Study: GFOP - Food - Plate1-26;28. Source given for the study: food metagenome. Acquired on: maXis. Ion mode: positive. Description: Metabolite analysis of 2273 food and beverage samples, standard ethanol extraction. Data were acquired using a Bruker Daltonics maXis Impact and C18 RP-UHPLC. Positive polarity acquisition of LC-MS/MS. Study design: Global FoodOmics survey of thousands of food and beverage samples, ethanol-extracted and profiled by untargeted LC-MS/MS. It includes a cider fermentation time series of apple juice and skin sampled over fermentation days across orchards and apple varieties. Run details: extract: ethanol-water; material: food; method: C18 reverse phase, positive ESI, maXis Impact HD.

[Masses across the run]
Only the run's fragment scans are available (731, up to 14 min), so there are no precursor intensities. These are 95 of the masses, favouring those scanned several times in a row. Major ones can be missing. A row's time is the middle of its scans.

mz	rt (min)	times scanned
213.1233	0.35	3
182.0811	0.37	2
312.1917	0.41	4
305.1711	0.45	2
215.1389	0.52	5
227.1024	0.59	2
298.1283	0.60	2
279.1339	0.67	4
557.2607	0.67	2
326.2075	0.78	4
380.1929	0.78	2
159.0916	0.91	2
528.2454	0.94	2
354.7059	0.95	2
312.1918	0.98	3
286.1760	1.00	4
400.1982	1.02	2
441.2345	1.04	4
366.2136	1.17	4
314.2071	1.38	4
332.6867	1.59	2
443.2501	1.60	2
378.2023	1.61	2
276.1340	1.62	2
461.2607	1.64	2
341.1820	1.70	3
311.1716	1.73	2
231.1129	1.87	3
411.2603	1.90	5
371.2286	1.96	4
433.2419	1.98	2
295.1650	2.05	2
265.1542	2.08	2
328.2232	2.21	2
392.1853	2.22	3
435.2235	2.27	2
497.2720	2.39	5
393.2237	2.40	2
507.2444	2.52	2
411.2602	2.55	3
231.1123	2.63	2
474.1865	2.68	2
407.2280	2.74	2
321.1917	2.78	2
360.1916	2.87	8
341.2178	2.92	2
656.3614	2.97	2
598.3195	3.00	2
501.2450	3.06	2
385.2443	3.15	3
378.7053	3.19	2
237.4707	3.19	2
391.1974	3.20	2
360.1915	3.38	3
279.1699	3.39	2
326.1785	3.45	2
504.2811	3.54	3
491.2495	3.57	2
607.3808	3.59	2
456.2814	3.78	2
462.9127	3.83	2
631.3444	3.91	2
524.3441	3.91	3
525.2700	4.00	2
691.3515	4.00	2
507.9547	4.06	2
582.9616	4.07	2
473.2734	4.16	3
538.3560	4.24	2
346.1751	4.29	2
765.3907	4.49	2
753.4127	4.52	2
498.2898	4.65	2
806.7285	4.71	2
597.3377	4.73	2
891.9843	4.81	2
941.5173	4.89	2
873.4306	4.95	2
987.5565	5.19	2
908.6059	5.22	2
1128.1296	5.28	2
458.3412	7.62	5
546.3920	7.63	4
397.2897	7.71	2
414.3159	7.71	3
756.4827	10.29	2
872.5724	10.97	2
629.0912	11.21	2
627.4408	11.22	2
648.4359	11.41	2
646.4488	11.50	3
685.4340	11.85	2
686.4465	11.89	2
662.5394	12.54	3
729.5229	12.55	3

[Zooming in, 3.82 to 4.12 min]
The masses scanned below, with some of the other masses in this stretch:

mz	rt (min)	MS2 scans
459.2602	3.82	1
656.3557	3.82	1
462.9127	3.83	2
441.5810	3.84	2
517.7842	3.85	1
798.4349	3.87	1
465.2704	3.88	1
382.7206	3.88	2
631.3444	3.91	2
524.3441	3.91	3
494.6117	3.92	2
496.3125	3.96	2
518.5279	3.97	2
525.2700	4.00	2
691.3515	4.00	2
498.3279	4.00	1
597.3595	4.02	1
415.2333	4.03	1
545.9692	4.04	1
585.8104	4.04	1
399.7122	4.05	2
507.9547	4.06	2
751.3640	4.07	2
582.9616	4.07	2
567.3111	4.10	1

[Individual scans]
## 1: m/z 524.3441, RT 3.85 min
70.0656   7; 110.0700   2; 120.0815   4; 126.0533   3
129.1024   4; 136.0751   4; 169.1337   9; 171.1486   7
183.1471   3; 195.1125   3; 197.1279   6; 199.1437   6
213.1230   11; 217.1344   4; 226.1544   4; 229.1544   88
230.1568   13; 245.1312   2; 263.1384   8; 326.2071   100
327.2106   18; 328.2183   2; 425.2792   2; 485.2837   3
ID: Likely formula C26H45N5O6 ([M+H]+, ion C26H46N5O6+). (p = 0.92). Class: Polypeptides.
Assigned peaks: 326.2071 C16H28N3O4+ | 263.1384 C14H19N2O3+ | 229.1544 C11H21N2O3+ | 226.1544 C11H20N3O2+ | 213.1230 C10H17N2O3+ | 199.1437 C10H19N2O2+ | 197.1279 C10H17N2O2+ | 171.1486 C9H19N2O+ | 169.1337 C9H17N2O+ | 136.0751 C8H10NO+ | 129.1024 C6H13N2O+ | 120.0815 C8H10N+ | 70.0656 C4H8N+
Chance of each structure for C26H45N5O6 [M+H]+: CC(C)CC(NC(=O)C1CCCN1C(=O)C1CCCN1C(=O)C(NC(=O)C(N)C(C)C)C(C)C)C(=O)O (in silico) 13% | CCC(C)C(NC(=O)C1CCCN1C(=O)C1CCCN1C(=O)C(NC(=O)C(N)C(C)C)C(C)C)C(=O)O (in silico) 5% | not listed 82%

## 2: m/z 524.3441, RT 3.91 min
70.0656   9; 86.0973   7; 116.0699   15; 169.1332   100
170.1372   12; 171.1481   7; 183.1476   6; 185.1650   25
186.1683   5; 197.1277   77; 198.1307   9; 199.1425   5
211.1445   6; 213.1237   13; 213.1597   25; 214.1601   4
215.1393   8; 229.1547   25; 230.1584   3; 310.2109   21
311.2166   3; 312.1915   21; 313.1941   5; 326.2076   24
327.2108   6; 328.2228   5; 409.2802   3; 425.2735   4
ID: Likely formula C26H45N5O6 ([M+H]+, ion C26H46N5O6+). (p = 0.98). Class: Polypeptides.
Assigned peaks: 328.2228 C16H30N3O4+ | 326.2076 C16H28N3O4+ | 312.1915 C15H26N3O4+ | 310.2109 C16H28N3O3+ | 229.1547 C11H21N2O3+ | 215.1393 C10H19N2O3+ | 213.1597 C11H21N2O2+ | 213.1237 C10H17N2O3+ | 211.1445 C11H19N2O2+ | 197.1277 C10H17N2O2+ | 185.1650 C10H21N2O+ | 171.1481 C9H19N2O+ | 169.1332 C9H17N2O+ | 116.0699 C5H10NO2+ | 86.0973 C5H12N+ | 70.0656 C4H8N+
Chance of each structure for C26H45N5O6 [M+H]+: CC(C)CC(NC(=O)C(N)C(C)C)C(=O)N1CCCC1C(=O)NC(C(=O)N1CCCC1C(=O)O)C(C)C 45% | CCC(C)C(NC(=O)C(N)C(C)C)C(=O)N1CCCC1C(=O)NC(C(=O)N1CCCC1C(=O)O)C(C)C (in silico) 5% | not listed 50%

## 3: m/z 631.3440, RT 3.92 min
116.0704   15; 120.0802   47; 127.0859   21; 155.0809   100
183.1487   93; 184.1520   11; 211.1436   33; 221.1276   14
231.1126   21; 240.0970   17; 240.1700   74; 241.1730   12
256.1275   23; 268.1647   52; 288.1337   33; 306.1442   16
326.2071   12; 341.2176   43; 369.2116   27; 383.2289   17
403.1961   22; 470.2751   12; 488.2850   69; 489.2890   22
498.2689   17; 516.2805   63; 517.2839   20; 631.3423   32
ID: Fragments with one fitting formula: 155.0809 C7H11N2O2+, 120.0802 C8H10N+, 116.0704 C5H10NO2+. Commonly read as 120.0802 (phenylalanine immonium), though other structures fit.

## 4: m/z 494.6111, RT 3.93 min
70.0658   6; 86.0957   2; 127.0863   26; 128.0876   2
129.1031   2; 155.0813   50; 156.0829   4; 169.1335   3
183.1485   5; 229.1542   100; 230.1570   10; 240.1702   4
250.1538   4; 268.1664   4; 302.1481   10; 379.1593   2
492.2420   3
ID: Fragments with one fitting formula: 155.0813 C7H11N2O2+, 127.0863 C6H11N2O+.

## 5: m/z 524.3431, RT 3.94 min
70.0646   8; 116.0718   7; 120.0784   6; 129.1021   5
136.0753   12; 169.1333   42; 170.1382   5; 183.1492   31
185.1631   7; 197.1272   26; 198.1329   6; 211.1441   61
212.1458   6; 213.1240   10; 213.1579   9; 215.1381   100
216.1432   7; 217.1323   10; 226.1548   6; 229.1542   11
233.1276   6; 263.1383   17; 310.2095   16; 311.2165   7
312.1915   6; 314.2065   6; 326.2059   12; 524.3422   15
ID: Likely formula C26H45N5O6 ([M+H]+, ion C26H46N5O6+). (p = 0.99). Class: Polypeptides.
Assigned peaks: 524.3422 C26H46N5O6+ precursor | 326.2059 C16H28N3O4+ | 314.2065 C15H28N3O4+ | 312.1915 C15H26N3O4+ | 311.2165 C13H31N2O6+ | 263.1383 C14H19N2O3+ | 233.1276 C13H17N2O2+ | 229.1542 C11H21N2O3+ | 226.1548 C11H20N3O2+ | 215.1381 C10H19N2O3+ | 213.1240 C10H17N2O3+ | 211.1441 C11H19N2O2+ | 197.1272 C8H15N5O+• | 183.1492 C10H19N2O+ | 169.1333 C9H17N2O+ | 136.0753 C8H10NO+ | 129.1021 C6H13N2O+ | 70.0646 C4H8N+

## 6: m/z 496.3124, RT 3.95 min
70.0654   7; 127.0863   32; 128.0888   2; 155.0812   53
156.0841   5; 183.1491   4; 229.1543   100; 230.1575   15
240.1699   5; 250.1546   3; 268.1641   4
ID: Best ion formula, uncertain: C24H42N5O6+. (p = 0.75). Class: Polypeptides.
Assigned peaks: 240.1699 C12H22N3O2+ | 229.1543 C11H21N2O3+ | 155.0812 C7H11N2O2+ | 127.0863 C6H11N2O+ | 70.0654 C4H8N+

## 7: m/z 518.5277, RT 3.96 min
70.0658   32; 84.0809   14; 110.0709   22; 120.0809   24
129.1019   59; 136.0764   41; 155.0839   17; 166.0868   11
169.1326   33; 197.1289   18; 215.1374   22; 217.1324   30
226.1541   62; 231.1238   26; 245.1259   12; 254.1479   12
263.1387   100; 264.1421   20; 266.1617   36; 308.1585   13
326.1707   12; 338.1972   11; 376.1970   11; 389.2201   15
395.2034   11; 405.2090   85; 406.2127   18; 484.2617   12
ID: Fragments with one fitting formula: 129.1019 C6H13N2O+, 120.0809 C8H10N+, 110.0709 C5H8N3+, 84.0809 C5H10N+. Commonly read as 120.0809 (phenylalanine immonium), 110.0709 (histidine immonium), though other structures fit.

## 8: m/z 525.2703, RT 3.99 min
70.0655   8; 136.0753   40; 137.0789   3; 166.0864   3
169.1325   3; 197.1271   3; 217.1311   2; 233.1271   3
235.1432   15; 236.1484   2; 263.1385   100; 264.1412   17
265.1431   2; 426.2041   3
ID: Ion formula C28H37N4O6+; adduct and structure open. (p = 1.00).
Assigned peaks: 263.1385 C14H19N2O3+ | 235.1432 C13H19N2O2+ | 136.0753 C8H10NO+ | 70.0655 C4H8N+

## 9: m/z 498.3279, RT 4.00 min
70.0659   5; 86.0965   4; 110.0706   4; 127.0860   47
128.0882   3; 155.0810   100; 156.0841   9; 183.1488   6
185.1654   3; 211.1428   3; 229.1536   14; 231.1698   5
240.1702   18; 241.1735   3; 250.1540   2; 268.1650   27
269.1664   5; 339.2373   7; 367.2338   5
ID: Likely formula C24H43N5O6 ([M+H]+, ion C24H44N5O6+). (p = 0.97). Class: Polypeptides.
Assigned peaks: 367.2338 C18H31N4O4+ | 339.2373 C17H31N4O3+ | 268.1650 C13H22N3O3+ | 240.1702 C12H22N3O2+ | 231.1698 C11H23N2O3+ | 229.1536 C11H21N2O3+ | 183.1488 C10H19N2O+ | 155.0810 C7H11N2O2+ | 127.0860 C6H11N2O+ | 110.0706 C5H8N3+ | 86.0965 C5H12N+ | 70.0659 C4H8N+

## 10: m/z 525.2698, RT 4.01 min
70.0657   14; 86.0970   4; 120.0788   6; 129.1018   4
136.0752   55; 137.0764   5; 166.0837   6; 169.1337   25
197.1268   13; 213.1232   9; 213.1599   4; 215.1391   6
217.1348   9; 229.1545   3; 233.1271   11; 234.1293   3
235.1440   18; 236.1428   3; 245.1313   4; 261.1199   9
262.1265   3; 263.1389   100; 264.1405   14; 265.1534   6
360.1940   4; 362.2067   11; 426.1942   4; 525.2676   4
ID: Ion formula C28H37N4O6+; adduct and structure open. (p = 1.00). Class: Carboxylic acids and derivatives.
Assigned peaks: 525.2676 C28H37N4O6+ precursor | 362.2067 C19H28N3O4+ | 265.1534 C14H21N2O3+ | 263.1389 C14H19N2O3+ | 261.1199 C9H17N4O5+ | 235.1440 C13H19N2O2+ | 215.1391 C10H19N2O3+ | 213.1232 C10H17N2O3+ | 169.1337 C9H17N2O+ | 136.0752 C8H10NO+ | 70.0657 C4H8N+

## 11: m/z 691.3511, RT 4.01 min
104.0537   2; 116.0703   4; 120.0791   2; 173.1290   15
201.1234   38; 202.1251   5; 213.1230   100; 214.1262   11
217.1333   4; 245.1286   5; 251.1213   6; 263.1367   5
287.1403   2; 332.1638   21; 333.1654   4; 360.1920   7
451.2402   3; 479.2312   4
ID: Likely formula C33H50N6O8S ([M+H]+, ion C33H51N6O8S+). (p = 0.88). Class: Polypeptides.
Assigned peaks: 251.1213 C13H19N2OS+ | 245.1286 C14H17N2O2+ | 217.1333 C13H17N2O+ | 213.1230 C10H17N2O3+ | 201.1234 C9H17N2O3+ | 173.1290 C8H17N2O2+ | 116.0703 C5H10NO2+
Chance of each structure for C33H50N6O8S [M+H]+: CSCCC(NC(=O)C(NC(=O)C(N)C(C)O)C(C)C)C(=O)NC(Cc1ccccc1)C(=O)N1CCCC1C(=O)N1CCCC1C(=O)O (in silico) 15% | not listed 85%

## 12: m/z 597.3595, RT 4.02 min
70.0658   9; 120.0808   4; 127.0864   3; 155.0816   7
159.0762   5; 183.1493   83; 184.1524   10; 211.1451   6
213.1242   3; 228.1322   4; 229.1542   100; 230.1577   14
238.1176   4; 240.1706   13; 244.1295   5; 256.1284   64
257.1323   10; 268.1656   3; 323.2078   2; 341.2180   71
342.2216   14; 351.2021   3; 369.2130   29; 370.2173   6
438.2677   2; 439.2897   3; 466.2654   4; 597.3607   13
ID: Likely formula C28H48N6O8 ([M+H]+, ion C28H49N6O8+). (p = 0.70).
Assigned peaks: 597.3607 C28H49N6O8+ precursor | 369.2130 C17H29N4O5+ | 341.2180 C16H29N4O4+ | 256.1284 C11H18N3O4+ | 244.1295 C10H18N3O4+ | 240.1706 C12H22N3O2+ | 229.1542 C11H21N2O3+ | 183.1493 C10H19N2O+ | 159.0762 C6H11N2O3+ | 155.0816 C7H11N2O2+ | 120.0808 C8H10N+ | 70.0658 C4H8N+

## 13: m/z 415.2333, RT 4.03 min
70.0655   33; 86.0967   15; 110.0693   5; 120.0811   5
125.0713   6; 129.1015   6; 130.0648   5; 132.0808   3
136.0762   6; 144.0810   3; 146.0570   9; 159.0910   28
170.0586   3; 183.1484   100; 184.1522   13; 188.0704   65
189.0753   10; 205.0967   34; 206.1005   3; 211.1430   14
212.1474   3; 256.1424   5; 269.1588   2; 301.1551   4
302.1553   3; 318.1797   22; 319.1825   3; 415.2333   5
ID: Tentatively CC(C)CC(NC(=O)C1CCCN1)C(=O)NC(Cc1c[nH]c2ccccc12)C(=O)O or a related isomer (C22H30N4O4, [M+H]+). (p = 0.52).
Assigned peaks: 415.2333 C22H31N4O4+ precursor | 318.1797 C17H24N3O3+ | 301.1551 C17H21N2O3+ | 211.1430 C11H19N2O2+ | 205.0967 C11H13N2O2+ | 188.0704 C11H10NO2+ | 183.1484 C10H19N2O+ | 159.0910 C10H11N2+ | 136.0762 C8H10NO+ | 130.0648 C9H8N+ | 129.1015 C6H13N2O+ | 125.0713 C6H9N2O+ | 120.0811 C8H10N+ | 86.0967 C5H12N+ | 70.0655 C4H8N+
Chance of each structure for C22H30N4O4 [M+H]+: CC(C)CC(NC(=O)C1CCCN1)C(=O)NC(Cc1c[nH]c2ccccc12)C(=O)O 27% | CCC(C)C(NC(=O)C1CCCN1)C(=O)NC(Cc1c[nH]c2ccccc12)C(=O)O 20% | not listed 53%

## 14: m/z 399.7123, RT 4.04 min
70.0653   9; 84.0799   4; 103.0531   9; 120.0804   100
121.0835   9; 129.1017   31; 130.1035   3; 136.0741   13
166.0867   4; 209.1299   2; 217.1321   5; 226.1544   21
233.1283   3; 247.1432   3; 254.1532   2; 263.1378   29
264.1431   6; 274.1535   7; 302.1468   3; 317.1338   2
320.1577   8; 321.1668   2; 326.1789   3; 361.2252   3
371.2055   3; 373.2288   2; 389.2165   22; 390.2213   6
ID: Fragments with one fitting formula: 120.0804 C8H10N+, 70.0653 C4H8N+. Commonly read as 120.0804 (phenylalanine immonium), though other structures fit.

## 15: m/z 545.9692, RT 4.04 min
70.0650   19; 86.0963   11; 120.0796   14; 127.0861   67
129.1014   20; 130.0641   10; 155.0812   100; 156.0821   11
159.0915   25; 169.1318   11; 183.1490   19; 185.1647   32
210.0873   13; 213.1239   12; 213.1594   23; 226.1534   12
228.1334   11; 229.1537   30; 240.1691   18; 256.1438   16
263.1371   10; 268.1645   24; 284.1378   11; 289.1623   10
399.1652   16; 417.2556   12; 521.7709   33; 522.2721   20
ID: Fragments with one fitting formula: 159.0915 C10H11N2+, 155.0812 C7H11N2O2+, 127.0861 C6H11N2O+, 86.0963 C5H12N+, 70.0650 C4H8N+. Commonly read as 159.0915 (tryptophan immonium), 70.0650 (proline immonium), though other structures fit.

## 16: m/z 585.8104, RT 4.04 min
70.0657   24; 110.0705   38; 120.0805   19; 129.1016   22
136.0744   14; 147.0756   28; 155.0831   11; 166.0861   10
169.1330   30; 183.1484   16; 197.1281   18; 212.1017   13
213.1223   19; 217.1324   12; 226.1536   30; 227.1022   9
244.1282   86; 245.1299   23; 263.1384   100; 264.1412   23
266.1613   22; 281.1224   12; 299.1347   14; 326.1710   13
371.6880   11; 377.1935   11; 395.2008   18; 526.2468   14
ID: Fragments with one fitting formula: 169.1330 C9H17N2O+, 147.0756 C5H11N2O3+, 120.0805 C8H10N+, 110.0705 C5H8N3+, 70.0657 C4H8N+. Commonly read as 120.0805 (phenylalanine immonium), 110.0705 (histidine immonium), 70.0657 (proline immonium), though other structures fit.

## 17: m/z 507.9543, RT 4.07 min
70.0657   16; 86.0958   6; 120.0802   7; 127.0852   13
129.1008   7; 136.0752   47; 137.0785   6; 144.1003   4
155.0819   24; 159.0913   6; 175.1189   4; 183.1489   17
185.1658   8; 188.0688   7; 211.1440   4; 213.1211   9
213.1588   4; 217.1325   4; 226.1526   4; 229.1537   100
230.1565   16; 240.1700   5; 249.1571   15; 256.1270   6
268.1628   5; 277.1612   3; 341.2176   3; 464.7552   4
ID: Fragments with one fitting formula: 159.0913 C10H11N2+, 155.0819 C7H11N2O2+, 136.0752 C8H10NO+, 120.0802 C8H10N+, 86.0958 C5H12N+. Commonly read as 136.0752 (tyrosine immonium), though other structures fit.

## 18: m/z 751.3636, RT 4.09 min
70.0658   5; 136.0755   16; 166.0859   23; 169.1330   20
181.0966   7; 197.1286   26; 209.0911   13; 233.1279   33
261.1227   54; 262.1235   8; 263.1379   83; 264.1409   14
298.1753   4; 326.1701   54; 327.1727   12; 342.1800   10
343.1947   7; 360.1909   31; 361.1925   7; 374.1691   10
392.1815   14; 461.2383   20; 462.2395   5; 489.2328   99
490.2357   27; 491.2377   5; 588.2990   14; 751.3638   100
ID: Likely CC(C)C(NC(=O)C1CCCN1C(=O)C(N)Cc1ccc(O)cc1)C(=O)NC(CCC(=O)O)C(=O)N1CCCC1C(=O)NC(Cc1ccccc1)C(=O)O or a close isomer (C38H50N6O10, [M+H]+). (p = 0.78). Class: Carboxylic acids and derivatives.
Assigned peaks: 751.3638 C38H51N6O10+ precursor | 489.2328 C24H33N4O7+ | 392.1815 C19H26N3O6+ | 360.1909 C19H26N3O4+ | 342.1800 C19H24N3O3+ | 326.1701 C15H24N3O5+ | 298.1753 C14H24N3O4+ | 263.1379 C14H19N2O3+ | 261.1227 C14H17N2O3+ | 233.1279 C13H17N2O2+ | 209.0911 C10H13N2O3+ | 197.1286 C10H17N2O2+ | 181.0966 C9H13N2O2+ | 169.1330 C9H17N2O+ | 166.0859 C9H12NO2+ | 136.0755 C8H10NO+ | 70.0658 C4H8N+

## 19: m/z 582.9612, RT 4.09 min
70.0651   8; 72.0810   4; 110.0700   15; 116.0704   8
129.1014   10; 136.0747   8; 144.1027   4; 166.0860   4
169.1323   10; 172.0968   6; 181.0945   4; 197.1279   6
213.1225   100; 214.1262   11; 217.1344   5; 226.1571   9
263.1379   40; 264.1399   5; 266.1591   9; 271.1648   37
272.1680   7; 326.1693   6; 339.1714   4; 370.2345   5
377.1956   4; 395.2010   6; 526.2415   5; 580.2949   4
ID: Fragments with one fitting formula: 172.0968 C8H14NO3+, 116.0704 C5H10NO2+, 70.0651 C4H8N+.

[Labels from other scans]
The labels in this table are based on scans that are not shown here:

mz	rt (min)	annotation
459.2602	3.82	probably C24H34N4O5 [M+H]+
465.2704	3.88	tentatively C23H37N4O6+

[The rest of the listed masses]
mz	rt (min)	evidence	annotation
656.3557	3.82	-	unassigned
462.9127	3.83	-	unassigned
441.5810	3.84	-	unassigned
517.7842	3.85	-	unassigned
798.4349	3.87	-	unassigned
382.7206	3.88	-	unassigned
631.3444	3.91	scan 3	unassigned
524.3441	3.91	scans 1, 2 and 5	probably C26H45N5O6 [M+H]+
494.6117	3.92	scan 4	unassigned
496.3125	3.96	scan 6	tentatively C24H42N5O6+
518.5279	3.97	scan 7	unassigned
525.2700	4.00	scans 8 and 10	C28H37N4O6+
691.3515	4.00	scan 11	probably C33H50N6O8S [M+H]+
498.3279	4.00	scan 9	probably C24H43N5O6 [M+H]+
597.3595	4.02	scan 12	probably C28H48N6O8 [M+H]+
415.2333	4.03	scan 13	tentatively CC(C)CC(NC(=O)C1CCCN1)C(=O)NC(Cc1c[nH]c2ccccc12)C(=O)O or an isomer, C22H30N4O4 [M+H]+
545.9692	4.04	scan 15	unassigned
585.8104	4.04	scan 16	unassigned
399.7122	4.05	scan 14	unassigned
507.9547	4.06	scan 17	unassigned
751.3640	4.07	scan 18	likely CC(C)C(NC(=O)C1CCCN1C(=O)C(N)Cc1ccc(O)cc1)C(=O)NC(CCC(=O)O)C(=O)N1CCCC1C(=O)NC(Cc1ccccc1)C(=O)O or an isomer, C38H50N6O10 [M+H]+
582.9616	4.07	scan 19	unassigned
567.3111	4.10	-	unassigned